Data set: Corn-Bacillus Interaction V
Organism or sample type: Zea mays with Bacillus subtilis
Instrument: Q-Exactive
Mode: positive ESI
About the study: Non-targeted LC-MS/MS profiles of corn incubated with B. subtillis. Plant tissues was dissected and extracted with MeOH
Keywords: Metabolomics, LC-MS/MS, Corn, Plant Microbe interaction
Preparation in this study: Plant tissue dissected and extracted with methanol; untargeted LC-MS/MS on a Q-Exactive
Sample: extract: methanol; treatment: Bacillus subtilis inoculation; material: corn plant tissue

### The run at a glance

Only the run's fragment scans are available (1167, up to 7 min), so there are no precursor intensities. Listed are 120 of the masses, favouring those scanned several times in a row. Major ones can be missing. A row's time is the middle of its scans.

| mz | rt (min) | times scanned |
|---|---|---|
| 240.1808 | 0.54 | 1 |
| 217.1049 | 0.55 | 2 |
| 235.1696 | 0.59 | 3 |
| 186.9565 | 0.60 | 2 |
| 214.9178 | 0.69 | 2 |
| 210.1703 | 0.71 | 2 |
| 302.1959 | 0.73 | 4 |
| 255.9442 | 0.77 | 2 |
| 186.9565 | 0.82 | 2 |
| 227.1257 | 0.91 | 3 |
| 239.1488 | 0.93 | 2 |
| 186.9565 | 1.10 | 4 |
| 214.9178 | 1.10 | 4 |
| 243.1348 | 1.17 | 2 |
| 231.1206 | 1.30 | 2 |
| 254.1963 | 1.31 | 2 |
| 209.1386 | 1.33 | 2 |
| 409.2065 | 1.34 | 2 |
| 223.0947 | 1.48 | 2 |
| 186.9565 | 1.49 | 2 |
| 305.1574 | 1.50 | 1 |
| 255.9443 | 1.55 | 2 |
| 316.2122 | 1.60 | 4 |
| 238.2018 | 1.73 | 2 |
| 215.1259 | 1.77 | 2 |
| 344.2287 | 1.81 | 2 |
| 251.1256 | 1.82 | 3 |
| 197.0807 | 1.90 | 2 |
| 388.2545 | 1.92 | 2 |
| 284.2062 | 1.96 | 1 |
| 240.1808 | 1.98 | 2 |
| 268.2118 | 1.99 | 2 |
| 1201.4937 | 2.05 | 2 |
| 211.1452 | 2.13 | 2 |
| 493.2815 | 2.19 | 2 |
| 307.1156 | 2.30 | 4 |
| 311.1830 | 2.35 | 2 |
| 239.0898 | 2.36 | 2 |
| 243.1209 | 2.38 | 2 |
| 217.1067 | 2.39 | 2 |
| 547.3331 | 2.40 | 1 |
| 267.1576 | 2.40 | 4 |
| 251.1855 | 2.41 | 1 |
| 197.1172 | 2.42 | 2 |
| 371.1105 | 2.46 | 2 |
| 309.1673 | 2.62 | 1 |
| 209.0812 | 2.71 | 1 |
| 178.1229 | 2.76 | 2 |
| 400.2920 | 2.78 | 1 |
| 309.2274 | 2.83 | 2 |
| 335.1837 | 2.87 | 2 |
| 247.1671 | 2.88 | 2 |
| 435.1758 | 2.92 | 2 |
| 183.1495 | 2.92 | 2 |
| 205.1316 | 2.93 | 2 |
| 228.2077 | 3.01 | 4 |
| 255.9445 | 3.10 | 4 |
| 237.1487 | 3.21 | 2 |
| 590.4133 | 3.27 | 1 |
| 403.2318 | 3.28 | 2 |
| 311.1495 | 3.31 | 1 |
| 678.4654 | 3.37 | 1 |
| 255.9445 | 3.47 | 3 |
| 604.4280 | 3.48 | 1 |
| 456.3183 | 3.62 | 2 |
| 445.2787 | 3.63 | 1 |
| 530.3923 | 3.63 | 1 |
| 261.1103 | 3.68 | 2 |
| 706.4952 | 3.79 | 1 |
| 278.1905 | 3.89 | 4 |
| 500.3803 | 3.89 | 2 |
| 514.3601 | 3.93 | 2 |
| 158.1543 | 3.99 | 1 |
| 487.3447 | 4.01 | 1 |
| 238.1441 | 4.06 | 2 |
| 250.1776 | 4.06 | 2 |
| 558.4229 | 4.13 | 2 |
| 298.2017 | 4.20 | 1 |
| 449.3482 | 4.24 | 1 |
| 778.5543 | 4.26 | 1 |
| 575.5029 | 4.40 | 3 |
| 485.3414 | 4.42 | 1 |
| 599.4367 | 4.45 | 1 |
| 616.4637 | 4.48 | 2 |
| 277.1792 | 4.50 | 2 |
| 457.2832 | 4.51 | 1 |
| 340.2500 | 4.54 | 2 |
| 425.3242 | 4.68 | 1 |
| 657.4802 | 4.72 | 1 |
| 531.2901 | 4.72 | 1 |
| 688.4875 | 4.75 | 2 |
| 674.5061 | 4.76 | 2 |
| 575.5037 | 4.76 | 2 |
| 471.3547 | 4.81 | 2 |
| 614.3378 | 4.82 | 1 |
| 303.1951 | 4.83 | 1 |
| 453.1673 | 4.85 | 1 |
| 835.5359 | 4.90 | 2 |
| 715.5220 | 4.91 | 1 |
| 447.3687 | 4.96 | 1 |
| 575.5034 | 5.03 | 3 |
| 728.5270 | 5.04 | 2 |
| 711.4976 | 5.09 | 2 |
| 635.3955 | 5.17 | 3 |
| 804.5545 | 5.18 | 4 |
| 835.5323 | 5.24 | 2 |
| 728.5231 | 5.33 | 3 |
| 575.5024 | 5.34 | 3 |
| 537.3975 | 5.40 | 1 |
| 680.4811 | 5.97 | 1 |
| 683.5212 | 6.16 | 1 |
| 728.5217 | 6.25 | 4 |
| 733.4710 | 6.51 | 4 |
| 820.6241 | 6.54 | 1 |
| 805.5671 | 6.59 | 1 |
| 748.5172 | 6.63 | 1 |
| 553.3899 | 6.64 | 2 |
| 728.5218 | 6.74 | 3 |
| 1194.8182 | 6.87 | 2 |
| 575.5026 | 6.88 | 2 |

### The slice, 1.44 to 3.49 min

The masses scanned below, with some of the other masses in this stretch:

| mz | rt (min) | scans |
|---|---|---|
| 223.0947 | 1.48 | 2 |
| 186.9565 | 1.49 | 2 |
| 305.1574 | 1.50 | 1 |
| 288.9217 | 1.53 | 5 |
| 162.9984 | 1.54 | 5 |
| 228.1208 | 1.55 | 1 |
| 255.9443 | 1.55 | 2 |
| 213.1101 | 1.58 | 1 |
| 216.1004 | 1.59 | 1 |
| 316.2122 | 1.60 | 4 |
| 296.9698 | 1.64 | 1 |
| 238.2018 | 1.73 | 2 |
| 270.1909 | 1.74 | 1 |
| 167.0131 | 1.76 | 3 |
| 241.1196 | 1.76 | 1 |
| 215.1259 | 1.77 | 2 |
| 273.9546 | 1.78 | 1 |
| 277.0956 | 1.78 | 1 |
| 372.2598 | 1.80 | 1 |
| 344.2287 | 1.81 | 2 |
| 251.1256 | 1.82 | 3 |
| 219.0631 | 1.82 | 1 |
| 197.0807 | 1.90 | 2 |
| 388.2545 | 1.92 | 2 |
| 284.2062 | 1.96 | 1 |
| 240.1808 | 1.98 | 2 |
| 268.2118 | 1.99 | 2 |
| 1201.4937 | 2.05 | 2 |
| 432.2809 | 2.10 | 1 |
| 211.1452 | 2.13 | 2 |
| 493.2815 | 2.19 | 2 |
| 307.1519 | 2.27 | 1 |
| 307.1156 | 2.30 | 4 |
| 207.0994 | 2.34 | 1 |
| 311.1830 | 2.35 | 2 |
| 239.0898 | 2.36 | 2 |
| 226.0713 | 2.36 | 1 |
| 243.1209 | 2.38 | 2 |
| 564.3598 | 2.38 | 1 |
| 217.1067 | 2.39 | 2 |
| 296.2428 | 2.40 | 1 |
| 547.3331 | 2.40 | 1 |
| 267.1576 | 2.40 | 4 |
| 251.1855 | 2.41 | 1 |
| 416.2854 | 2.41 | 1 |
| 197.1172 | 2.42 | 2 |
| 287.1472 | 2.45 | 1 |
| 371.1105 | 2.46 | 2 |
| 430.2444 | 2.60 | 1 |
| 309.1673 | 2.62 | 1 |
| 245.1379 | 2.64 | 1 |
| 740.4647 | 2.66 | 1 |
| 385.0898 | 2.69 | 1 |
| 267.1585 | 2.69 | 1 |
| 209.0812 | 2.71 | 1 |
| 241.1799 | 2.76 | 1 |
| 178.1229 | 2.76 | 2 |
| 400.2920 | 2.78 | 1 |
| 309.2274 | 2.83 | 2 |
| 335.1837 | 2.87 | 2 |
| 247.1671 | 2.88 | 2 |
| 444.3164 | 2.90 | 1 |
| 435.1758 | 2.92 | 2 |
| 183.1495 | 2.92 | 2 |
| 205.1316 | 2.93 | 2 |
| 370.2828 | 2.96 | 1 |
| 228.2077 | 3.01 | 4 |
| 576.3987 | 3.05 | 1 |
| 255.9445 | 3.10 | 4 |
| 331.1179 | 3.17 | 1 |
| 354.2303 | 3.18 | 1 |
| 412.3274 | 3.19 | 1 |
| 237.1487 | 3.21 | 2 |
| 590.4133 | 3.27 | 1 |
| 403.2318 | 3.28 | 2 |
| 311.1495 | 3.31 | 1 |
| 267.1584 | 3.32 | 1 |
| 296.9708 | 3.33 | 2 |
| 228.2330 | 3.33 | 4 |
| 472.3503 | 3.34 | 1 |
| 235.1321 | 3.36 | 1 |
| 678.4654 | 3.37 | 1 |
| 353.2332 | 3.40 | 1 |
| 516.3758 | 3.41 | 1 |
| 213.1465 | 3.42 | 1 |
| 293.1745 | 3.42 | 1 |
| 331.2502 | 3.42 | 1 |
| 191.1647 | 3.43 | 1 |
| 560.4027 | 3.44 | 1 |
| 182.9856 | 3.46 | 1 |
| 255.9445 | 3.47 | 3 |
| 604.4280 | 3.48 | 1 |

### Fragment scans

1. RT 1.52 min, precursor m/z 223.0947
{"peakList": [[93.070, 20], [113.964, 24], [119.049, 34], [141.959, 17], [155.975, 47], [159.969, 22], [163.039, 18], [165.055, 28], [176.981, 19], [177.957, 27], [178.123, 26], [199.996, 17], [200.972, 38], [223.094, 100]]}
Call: Ion formula probably C10H16NaO4+. This scan alone may not settle the call. Some main peaks are unassigned, so the spectrum may be mixed.

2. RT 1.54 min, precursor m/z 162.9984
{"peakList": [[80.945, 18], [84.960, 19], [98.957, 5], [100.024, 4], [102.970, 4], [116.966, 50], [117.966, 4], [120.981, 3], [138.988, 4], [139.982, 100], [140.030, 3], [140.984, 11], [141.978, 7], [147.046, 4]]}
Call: Reads as inorganic or metal-containing ion. Estimated probability 0.80.

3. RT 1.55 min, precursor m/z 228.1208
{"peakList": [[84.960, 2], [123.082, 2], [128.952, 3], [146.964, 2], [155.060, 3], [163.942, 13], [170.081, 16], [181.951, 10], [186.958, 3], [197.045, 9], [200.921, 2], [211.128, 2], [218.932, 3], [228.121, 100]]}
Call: Unknown.

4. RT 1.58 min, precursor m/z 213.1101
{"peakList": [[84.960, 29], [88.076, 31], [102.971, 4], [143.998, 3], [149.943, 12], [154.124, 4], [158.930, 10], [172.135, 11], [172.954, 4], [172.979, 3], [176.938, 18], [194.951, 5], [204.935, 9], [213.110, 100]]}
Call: By mass alone: 88.076 C4H10NO+.

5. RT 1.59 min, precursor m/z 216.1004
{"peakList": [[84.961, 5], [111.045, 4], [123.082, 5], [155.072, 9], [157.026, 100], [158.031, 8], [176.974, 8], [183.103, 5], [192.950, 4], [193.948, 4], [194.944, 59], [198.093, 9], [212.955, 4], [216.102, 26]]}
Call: The ion is C11H15NNaO2+. Another ion of the same compound would help confirm this. Estimated probability 0.96.
Peak assignments:
111.045 C6H7O2+
123.082 C8H11O+
157.026 C8H6NaO2+
216.102 precursor

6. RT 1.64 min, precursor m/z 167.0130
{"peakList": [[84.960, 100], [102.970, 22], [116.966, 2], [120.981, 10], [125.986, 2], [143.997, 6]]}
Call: Reads as inorganic or metal-containing ion. Estimated probability 0.80.

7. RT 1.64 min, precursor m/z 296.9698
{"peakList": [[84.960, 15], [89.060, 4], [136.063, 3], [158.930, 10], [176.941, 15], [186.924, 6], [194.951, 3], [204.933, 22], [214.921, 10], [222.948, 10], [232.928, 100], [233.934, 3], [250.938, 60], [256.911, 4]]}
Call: Reads as inorganic or metal-containing ion. Estimated probability 0.80.

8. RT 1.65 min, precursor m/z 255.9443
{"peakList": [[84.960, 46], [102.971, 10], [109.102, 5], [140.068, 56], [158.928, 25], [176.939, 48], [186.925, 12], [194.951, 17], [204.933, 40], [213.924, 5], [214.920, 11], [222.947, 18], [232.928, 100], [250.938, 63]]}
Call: Reads as inorganic or metal-containing ion. Estimated probability 0.80.

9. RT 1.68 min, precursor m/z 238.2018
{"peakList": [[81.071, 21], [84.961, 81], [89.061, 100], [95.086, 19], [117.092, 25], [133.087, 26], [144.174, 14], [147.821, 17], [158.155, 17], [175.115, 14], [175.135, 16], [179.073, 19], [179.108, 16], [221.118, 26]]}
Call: Ion formula probably C11H28NO4+. The call may need more than this one scan.

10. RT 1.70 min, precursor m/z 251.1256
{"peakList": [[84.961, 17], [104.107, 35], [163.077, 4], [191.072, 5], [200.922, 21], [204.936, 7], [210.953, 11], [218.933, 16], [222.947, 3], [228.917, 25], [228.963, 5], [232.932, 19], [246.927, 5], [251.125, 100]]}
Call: Ion formula probably C12H20NaO4+. Another ion of the same compound would help confirm this. Some main peaks are unassigned, so the spectrum may be mixed.

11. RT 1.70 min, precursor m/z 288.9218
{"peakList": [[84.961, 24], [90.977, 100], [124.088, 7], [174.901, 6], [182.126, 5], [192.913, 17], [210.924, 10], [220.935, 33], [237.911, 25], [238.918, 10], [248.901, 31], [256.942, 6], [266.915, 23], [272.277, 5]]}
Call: Reads as inorganic or metal-containing ion. Estimated probability 0.80.

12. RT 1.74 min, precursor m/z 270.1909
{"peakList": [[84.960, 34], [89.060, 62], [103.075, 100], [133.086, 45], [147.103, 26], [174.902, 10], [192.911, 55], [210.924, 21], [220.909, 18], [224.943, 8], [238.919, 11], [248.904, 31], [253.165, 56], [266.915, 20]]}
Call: The ion is C11H28NO6+. Estimated probability 1.00. Class: Organooxygen compounds.
Peak assignments:
89.060 C4H9O2+
103.075 C5H11O2+
133.086 C6H13O3+
253.165 C11H25O6+

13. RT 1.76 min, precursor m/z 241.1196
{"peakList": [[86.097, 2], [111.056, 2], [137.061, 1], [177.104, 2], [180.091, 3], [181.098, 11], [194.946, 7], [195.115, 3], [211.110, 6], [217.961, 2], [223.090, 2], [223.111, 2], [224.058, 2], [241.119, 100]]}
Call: Mass differences fit CH2O2 to 195.115, C2H4O2 to 181.098, CH2O2 + H2O to 177.104. By mass alone: 111.056 C5H7N2O+, 86.097 C5H12N+. Commonly read as 86.097 (leucine or isoleucine immonium), though other structures fit.

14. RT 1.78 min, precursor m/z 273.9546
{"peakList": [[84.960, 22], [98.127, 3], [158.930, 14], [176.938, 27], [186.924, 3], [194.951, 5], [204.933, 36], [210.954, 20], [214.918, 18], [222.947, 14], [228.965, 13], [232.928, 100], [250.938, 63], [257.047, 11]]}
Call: Reads as inorganic or metal-containing ion. Estimated probability 0.80.

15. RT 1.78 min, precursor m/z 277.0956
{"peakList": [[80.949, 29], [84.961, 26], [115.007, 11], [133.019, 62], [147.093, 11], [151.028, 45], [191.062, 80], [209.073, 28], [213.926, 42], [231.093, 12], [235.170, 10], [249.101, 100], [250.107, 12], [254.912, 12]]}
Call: Reads as calcium adduct ion (CaC11H20NO3Na+). Estimated probability 0.52.

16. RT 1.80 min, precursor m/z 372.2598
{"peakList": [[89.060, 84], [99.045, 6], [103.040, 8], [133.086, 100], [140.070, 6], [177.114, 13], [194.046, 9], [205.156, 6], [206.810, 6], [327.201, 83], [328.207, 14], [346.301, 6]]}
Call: C16H38NO8+; most likely C16H34O8 as [M+NH4]+. No structure assigned. Estimated probability 0.86.
Peak assignments:
89.060 C4H9O2+
99.045 C5H7O2+
103.040 C4H7O3+
133.086 C6H13O3+
327.201 C14H31O8+

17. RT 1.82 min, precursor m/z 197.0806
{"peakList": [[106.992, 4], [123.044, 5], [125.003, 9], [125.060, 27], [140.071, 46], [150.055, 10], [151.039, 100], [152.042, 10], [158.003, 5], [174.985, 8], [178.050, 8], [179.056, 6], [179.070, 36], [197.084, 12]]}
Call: C10H13O4+; most likely C10H12O4 as [M+H]+. No structure assigned. This scan alone may not settle the call. Estimated probability 0.75.
Peak assignments:
123.044 C7H7O2+
125.060 C7H9O2+
151.039 C8H7O3+
179.070 C10H11O3+

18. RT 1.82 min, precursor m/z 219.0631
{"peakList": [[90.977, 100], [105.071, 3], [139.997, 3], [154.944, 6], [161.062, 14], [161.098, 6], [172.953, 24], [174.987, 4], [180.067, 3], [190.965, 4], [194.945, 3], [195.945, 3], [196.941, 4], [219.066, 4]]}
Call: Appears at about the same time as scan 17, and together they fit one molecule, C10H12O4, as [M+H]+ there and [M+Na]+ here. So this ion is probably C10H12NaO4+.

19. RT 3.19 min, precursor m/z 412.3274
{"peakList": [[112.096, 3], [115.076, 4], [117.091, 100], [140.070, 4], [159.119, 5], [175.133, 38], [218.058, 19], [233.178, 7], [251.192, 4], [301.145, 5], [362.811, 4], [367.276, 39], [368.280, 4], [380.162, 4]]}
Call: C20H46NO7+; most likely C20H42O7 as [M+NH4]+. No structure assigned. Estimated probability 0.93. Class: Organooxygen compounds.
Peak assignments:
117.091 C6H13O2+
175.133 C9H19O3+
Candidates for C20H42O7 [M+NH4]+, with the chance of each:
CCOCC(C)OCC(C)OCC(C)OCC(C)OCC(C)OCC(C)O 0.36
CCOC(C)COC(C)COC(C)COC(C)COC(C)COC(C)CO 0.25
something else 0.39

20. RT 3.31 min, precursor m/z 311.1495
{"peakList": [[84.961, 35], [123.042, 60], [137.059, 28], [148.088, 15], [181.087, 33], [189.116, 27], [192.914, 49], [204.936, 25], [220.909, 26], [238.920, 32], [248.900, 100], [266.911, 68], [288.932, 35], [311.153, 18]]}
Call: No confident match or formula.

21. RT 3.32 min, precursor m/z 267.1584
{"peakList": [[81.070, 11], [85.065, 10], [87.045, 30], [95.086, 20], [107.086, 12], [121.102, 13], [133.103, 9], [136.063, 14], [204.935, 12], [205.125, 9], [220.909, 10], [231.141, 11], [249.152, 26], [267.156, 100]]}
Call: By mass alone: 121.102 C9H13+, 107.086 C8H11+, 95.086 C7H11+, 87.045 C4H7O2+, 81.070 C6H9+.

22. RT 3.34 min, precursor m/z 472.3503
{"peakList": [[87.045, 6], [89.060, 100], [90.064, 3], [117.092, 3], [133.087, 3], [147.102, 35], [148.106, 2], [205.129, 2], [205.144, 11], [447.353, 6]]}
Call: C22H50NO9+; most likely C22H46O9 as [M+NH4]+. No structure assigned. Estimated probability 0.77. Class: Organooxygen compounds.
Peak assignments:
87.045 C4H7O2+
89.060 C4H9O2+
147.102 C7H15O3+
205.144 C10H21O4+
Candidates for C22H46O9 [M+NH4]+, with the chance of each:
CC(CO)OCC(C)OCC(C)OCC(C)OCC(C)OCC(C)OCCOCCO (in silico) 0.14
something else 0.86

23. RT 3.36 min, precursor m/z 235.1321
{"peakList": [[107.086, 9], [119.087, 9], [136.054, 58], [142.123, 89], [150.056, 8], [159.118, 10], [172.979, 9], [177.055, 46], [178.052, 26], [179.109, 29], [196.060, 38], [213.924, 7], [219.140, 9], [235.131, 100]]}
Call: The ion is C14H19O3+. This scan alone may not settle the call.

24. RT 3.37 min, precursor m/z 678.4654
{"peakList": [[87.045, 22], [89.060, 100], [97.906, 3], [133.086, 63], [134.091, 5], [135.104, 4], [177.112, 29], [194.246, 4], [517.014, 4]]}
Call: C31H68NO14+; most likely C31H64O14 as [M+NH4]+. No structure assigned. This scan alone may not settle the call. Estimated probability 0.83.
Peak assignments:
87.045 C4H7O2+
89.060 C4H9O2+
133.086 C6H13O3+
177.112 C8H17O4+

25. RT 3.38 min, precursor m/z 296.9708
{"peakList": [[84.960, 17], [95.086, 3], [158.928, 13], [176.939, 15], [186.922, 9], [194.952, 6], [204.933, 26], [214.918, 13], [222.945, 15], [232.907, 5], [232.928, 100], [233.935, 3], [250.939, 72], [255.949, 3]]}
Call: Reads as inorganic or metal-containing ion. Estimated probability 0.80.

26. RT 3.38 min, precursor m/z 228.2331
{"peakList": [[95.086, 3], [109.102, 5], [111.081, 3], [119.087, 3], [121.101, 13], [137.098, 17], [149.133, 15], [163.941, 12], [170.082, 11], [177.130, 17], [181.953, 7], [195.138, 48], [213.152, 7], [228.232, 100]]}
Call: Ion formula probably C14H30NO+. This scan alone may not settle the call. Some main peaks are unassigned, so the spectrum may be mixed.

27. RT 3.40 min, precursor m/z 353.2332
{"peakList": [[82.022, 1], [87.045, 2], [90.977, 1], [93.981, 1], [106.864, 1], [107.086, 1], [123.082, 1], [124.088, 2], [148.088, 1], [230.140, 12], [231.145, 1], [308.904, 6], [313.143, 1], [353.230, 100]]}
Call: Ion formula probably C20H33O5+. This scan alone may not settle the call.

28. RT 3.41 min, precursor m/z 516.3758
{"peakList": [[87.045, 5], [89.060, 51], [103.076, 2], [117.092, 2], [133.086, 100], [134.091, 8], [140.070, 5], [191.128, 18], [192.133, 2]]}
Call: Ion formula probably C24H54NO10+. Estimated probability 0.75. Class: Organooxygen compounds.
Peak assignments:
87.045 C4H7O2+
89.060 C4H9O2+
133.086 C6H13O3+
191.128 C9H19O4+
Candidates for C24H50O10 [M+NH4]+, with the chance of each:
CC(CO)OCC(C)OCC(C)OCC(C)OCC(C)OCC(C)OCCOCCOCCO (in silico) 0.15
something else 0.85

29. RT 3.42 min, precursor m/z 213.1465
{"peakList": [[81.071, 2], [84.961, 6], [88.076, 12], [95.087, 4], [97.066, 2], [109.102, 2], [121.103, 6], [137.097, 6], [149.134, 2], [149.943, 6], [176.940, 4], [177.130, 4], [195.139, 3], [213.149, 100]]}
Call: Unknown.

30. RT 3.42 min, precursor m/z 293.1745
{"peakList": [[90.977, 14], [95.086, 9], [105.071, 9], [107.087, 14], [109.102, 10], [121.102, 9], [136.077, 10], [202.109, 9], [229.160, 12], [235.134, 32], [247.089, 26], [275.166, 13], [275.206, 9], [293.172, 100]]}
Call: Ion formula probably C17H25O4+. Estimated probability 0.83.
Peak assignments:
95.086 C7H11+
105.071 C8H9+
107.087 C8H11+
109.102 C8H13+
121.102 C9H13+
229.160 C16H21O+
235.134 C14H19O3+
275.166 C17H23O3+
293.172 precursor

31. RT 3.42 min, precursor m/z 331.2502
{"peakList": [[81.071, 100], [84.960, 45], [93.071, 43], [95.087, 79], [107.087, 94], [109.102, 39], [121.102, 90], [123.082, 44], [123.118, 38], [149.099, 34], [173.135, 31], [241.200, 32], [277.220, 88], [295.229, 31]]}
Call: C18H35O5+; most likely C18H34O5 as [M+H]+. No structure assigned.

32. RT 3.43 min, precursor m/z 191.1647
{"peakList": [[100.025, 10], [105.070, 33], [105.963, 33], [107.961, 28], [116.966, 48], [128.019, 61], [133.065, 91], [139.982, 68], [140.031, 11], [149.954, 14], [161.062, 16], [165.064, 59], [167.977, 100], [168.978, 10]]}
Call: Unknown.

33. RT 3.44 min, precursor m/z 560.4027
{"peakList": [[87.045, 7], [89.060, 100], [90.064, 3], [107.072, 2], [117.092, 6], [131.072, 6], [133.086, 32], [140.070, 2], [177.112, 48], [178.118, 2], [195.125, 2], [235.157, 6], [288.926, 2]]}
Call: C26H58NO11+; most likely C26H54O11 as [M+NH4]+. No structure assigned. Estimated probability 0.79. Class: Organooxygen compounds.
Peak assignments:
87.045 C4H7O2+
89.060 C4H9O2+
133.086 C6H13O3+
177.112 C8H17O4+
Candidates for C26H54O11 [M+NH4]+, with the chance of each:
CC(CO)OCC(C)OCC(C)OCC(C)OCC(C)OCC(C)OCCOCCOCCOCCO (in silico) 0.12
CC(O)COC(C)COC(C)COC(C)COC(C)COC(C)COCCOCCOCCOCCO (in silico) 0.04
something else 0.84

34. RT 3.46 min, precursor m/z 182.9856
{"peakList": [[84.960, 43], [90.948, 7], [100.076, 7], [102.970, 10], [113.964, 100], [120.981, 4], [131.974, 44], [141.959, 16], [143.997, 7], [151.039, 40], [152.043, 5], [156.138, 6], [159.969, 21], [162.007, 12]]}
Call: Reads as inorganic or metal-containing ion. Estimated probability 0.80.

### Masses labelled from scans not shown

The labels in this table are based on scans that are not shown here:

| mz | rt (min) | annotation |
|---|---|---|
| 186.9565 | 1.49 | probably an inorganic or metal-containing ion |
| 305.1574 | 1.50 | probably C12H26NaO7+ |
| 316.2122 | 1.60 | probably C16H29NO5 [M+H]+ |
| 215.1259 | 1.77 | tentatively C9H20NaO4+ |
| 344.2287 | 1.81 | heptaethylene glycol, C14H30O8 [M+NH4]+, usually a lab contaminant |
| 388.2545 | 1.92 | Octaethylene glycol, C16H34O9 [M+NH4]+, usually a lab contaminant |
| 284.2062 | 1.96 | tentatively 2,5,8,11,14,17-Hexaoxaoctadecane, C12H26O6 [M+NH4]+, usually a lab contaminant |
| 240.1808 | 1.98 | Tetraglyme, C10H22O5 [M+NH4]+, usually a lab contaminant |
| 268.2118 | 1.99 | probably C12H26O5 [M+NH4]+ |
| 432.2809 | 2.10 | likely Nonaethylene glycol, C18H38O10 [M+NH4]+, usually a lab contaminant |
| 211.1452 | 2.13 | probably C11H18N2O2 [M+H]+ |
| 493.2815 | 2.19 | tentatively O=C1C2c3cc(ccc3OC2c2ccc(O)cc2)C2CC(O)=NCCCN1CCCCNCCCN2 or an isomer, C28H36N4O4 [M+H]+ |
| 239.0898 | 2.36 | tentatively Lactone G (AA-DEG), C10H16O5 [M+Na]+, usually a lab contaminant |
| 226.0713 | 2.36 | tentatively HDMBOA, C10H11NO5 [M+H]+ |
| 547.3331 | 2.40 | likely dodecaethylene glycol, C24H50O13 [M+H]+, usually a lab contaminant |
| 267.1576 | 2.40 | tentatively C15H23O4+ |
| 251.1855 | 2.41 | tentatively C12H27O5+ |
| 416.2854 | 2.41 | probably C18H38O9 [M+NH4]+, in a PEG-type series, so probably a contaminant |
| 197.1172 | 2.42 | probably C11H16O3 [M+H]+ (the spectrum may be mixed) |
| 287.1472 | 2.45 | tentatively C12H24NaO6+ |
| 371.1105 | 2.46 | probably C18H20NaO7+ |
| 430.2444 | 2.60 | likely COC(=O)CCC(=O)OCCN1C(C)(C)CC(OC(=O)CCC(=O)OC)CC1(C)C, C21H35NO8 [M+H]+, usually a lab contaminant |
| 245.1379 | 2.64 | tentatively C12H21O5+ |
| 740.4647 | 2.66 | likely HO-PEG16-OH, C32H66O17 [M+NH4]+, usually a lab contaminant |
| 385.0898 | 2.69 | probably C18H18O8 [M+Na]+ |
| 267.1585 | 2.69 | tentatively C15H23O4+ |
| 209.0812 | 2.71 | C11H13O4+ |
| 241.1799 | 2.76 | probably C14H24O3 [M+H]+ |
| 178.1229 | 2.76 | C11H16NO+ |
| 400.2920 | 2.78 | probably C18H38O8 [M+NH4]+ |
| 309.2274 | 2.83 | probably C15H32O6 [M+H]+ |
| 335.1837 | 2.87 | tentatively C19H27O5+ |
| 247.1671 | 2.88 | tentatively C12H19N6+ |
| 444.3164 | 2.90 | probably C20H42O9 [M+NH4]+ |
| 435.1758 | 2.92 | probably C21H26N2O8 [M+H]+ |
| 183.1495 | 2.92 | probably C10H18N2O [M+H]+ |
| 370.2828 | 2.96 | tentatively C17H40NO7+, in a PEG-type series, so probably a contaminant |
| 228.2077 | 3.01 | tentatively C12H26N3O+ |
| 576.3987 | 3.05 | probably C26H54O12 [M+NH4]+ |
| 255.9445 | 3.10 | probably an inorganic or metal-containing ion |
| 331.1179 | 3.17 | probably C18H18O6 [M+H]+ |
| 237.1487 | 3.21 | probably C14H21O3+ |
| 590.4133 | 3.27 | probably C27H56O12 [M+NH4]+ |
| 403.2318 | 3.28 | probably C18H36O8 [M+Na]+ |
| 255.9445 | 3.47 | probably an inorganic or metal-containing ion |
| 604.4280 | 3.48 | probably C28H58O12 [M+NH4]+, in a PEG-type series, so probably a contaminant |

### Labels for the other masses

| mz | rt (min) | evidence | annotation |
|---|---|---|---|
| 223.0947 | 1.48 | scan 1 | tentatively C10H16NaO4+ (the spectrum may be mixed) |
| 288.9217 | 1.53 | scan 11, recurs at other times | probably an inorganic or metal-containing ion (perhaps background, or a peak's tail) |
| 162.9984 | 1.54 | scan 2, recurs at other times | probably an inorganic or metal-containing ion (perhaps background, or a peak's tail) |
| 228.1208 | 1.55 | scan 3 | unassigned |
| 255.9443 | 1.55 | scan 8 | probably an inorganic or metal-containing ion |
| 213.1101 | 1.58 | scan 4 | unassigned |
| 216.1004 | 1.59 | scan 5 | probably C11H15NNaO2+ |
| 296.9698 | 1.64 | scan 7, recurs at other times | probably an inorganic or metal-containing ion (perhaps background, or a peak's tail) |
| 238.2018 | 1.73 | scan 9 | tentatively C11H28NO4+ |
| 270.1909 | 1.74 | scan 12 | C11H28NO6+ |
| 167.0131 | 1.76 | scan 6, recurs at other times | probably an inorganic or metal-containing ion (perhaps background, or a peak's tail) |
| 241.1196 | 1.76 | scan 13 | unassigned |
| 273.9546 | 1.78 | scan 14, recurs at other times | probably an inorganic or metal-containing ion (perhaps background, or a peak's tail) |
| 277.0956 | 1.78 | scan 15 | probably a calcium adduct ion |
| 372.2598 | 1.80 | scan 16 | probably C16H34O8 [M+NH4]+ |
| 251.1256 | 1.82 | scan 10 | tentatively C12H20NaO4+ (the spectrum may be mixed) |
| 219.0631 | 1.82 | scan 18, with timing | probably [M+Na]+ of the molecule that gives 197.0807 (C10H12O4) |
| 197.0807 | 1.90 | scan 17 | probably C10H12O4 [M+H]+ |
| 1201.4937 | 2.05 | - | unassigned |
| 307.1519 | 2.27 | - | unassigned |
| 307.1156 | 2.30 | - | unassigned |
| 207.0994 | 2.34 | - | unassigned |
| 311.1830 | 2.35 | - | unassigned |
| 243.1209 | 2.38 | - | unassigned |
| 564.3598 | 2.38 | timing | probably [M+NH4]+ of the molecule that gives 547.3331 (likely dodecaethylene glycol), usually a lab contaminant |
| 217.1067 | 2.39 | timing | probably [M+H]+ of the molecule that gives 239.0898 (tentatively Lactone G (AA-DEG)), usually a lab contaminant |
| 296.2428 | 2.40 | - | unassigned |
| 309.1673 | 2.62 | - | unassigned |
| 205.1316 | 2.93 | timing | probably [M+Na]+ of the molecule that gives 183.1495 (C10H18N2O) |
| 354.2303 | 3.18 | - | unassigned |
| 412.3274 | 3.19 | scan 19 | probably C20H42O7 [M+NH4]+ |
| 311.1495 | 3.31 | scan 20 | unassigned |
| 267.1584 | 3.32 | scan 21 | unassigned |
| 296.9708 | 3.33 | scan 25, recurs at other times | probably an inorganic or metal-containing ion (perhaps background, or a peak's tail) |
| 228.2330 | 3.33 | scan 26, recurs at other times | tentatively C14H30NO+ (the spectrum may be mixed) (perhaps background, or a peak's tail) |
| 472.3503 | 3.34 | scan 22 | probably C22H46O9 [M+NH4]+, in a PEG-type series, so probably a contaminant |
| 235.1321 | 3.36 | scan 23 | probably C14H19O3+ |
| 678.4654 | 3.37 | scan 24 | probably C31H64O14 [M+NH4]+ |
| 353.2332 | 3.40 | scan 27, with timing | tentatively C20H33O5+, though it may just be [M+Na]+ of the molecule that gives 331.2502 (C18H34O5) |
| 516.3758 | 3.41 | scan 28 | tentatively C24H54NO10+, in a PEG-type series, so probably a contaminant |
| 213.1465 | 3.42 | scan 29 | unassigned |
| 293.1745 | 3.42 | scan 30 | tentatively C17H25O4+ |
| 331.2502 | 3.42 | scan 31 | probably C18H34O5 [M+H]+ |
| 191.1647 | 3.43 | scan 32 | unassigned |
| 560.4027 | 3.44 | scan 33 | probably C26H54O11 [M+NH4]+, in a PEG-type series, so probably a contaminant |
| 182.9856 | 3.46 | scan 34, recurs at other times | probably an inorganic or metal-containing ion (perhaps background, or a peak's tail) |

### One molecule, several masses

- At 1.90 min, 2 masses probably come from one molecule, C10H12O4: 197.0807 [M+H]+ and 219.0631 [M+Na]+.
- At 2.36 min, 2 masses probably come from one molecule, tentatively Lactone G (AA-DEG) (C10H16O5), usually a lab contaminant: 239.0898 [M+Na]+ and 217.1067 [M+H]+.
- At 2.40 min, 2 masses probably come from one molecule, likely dodecaethylene glycol (C24H50O13), usually a lab contaminant: 547.3331 [M+H]+ and 564.3598 [M+NH4]+.
- At 2.92 min, 2 masses probably come from one molecule, C10H18N2O: 183.1495 [M+H]+ and 205.1316 [M+Na]+.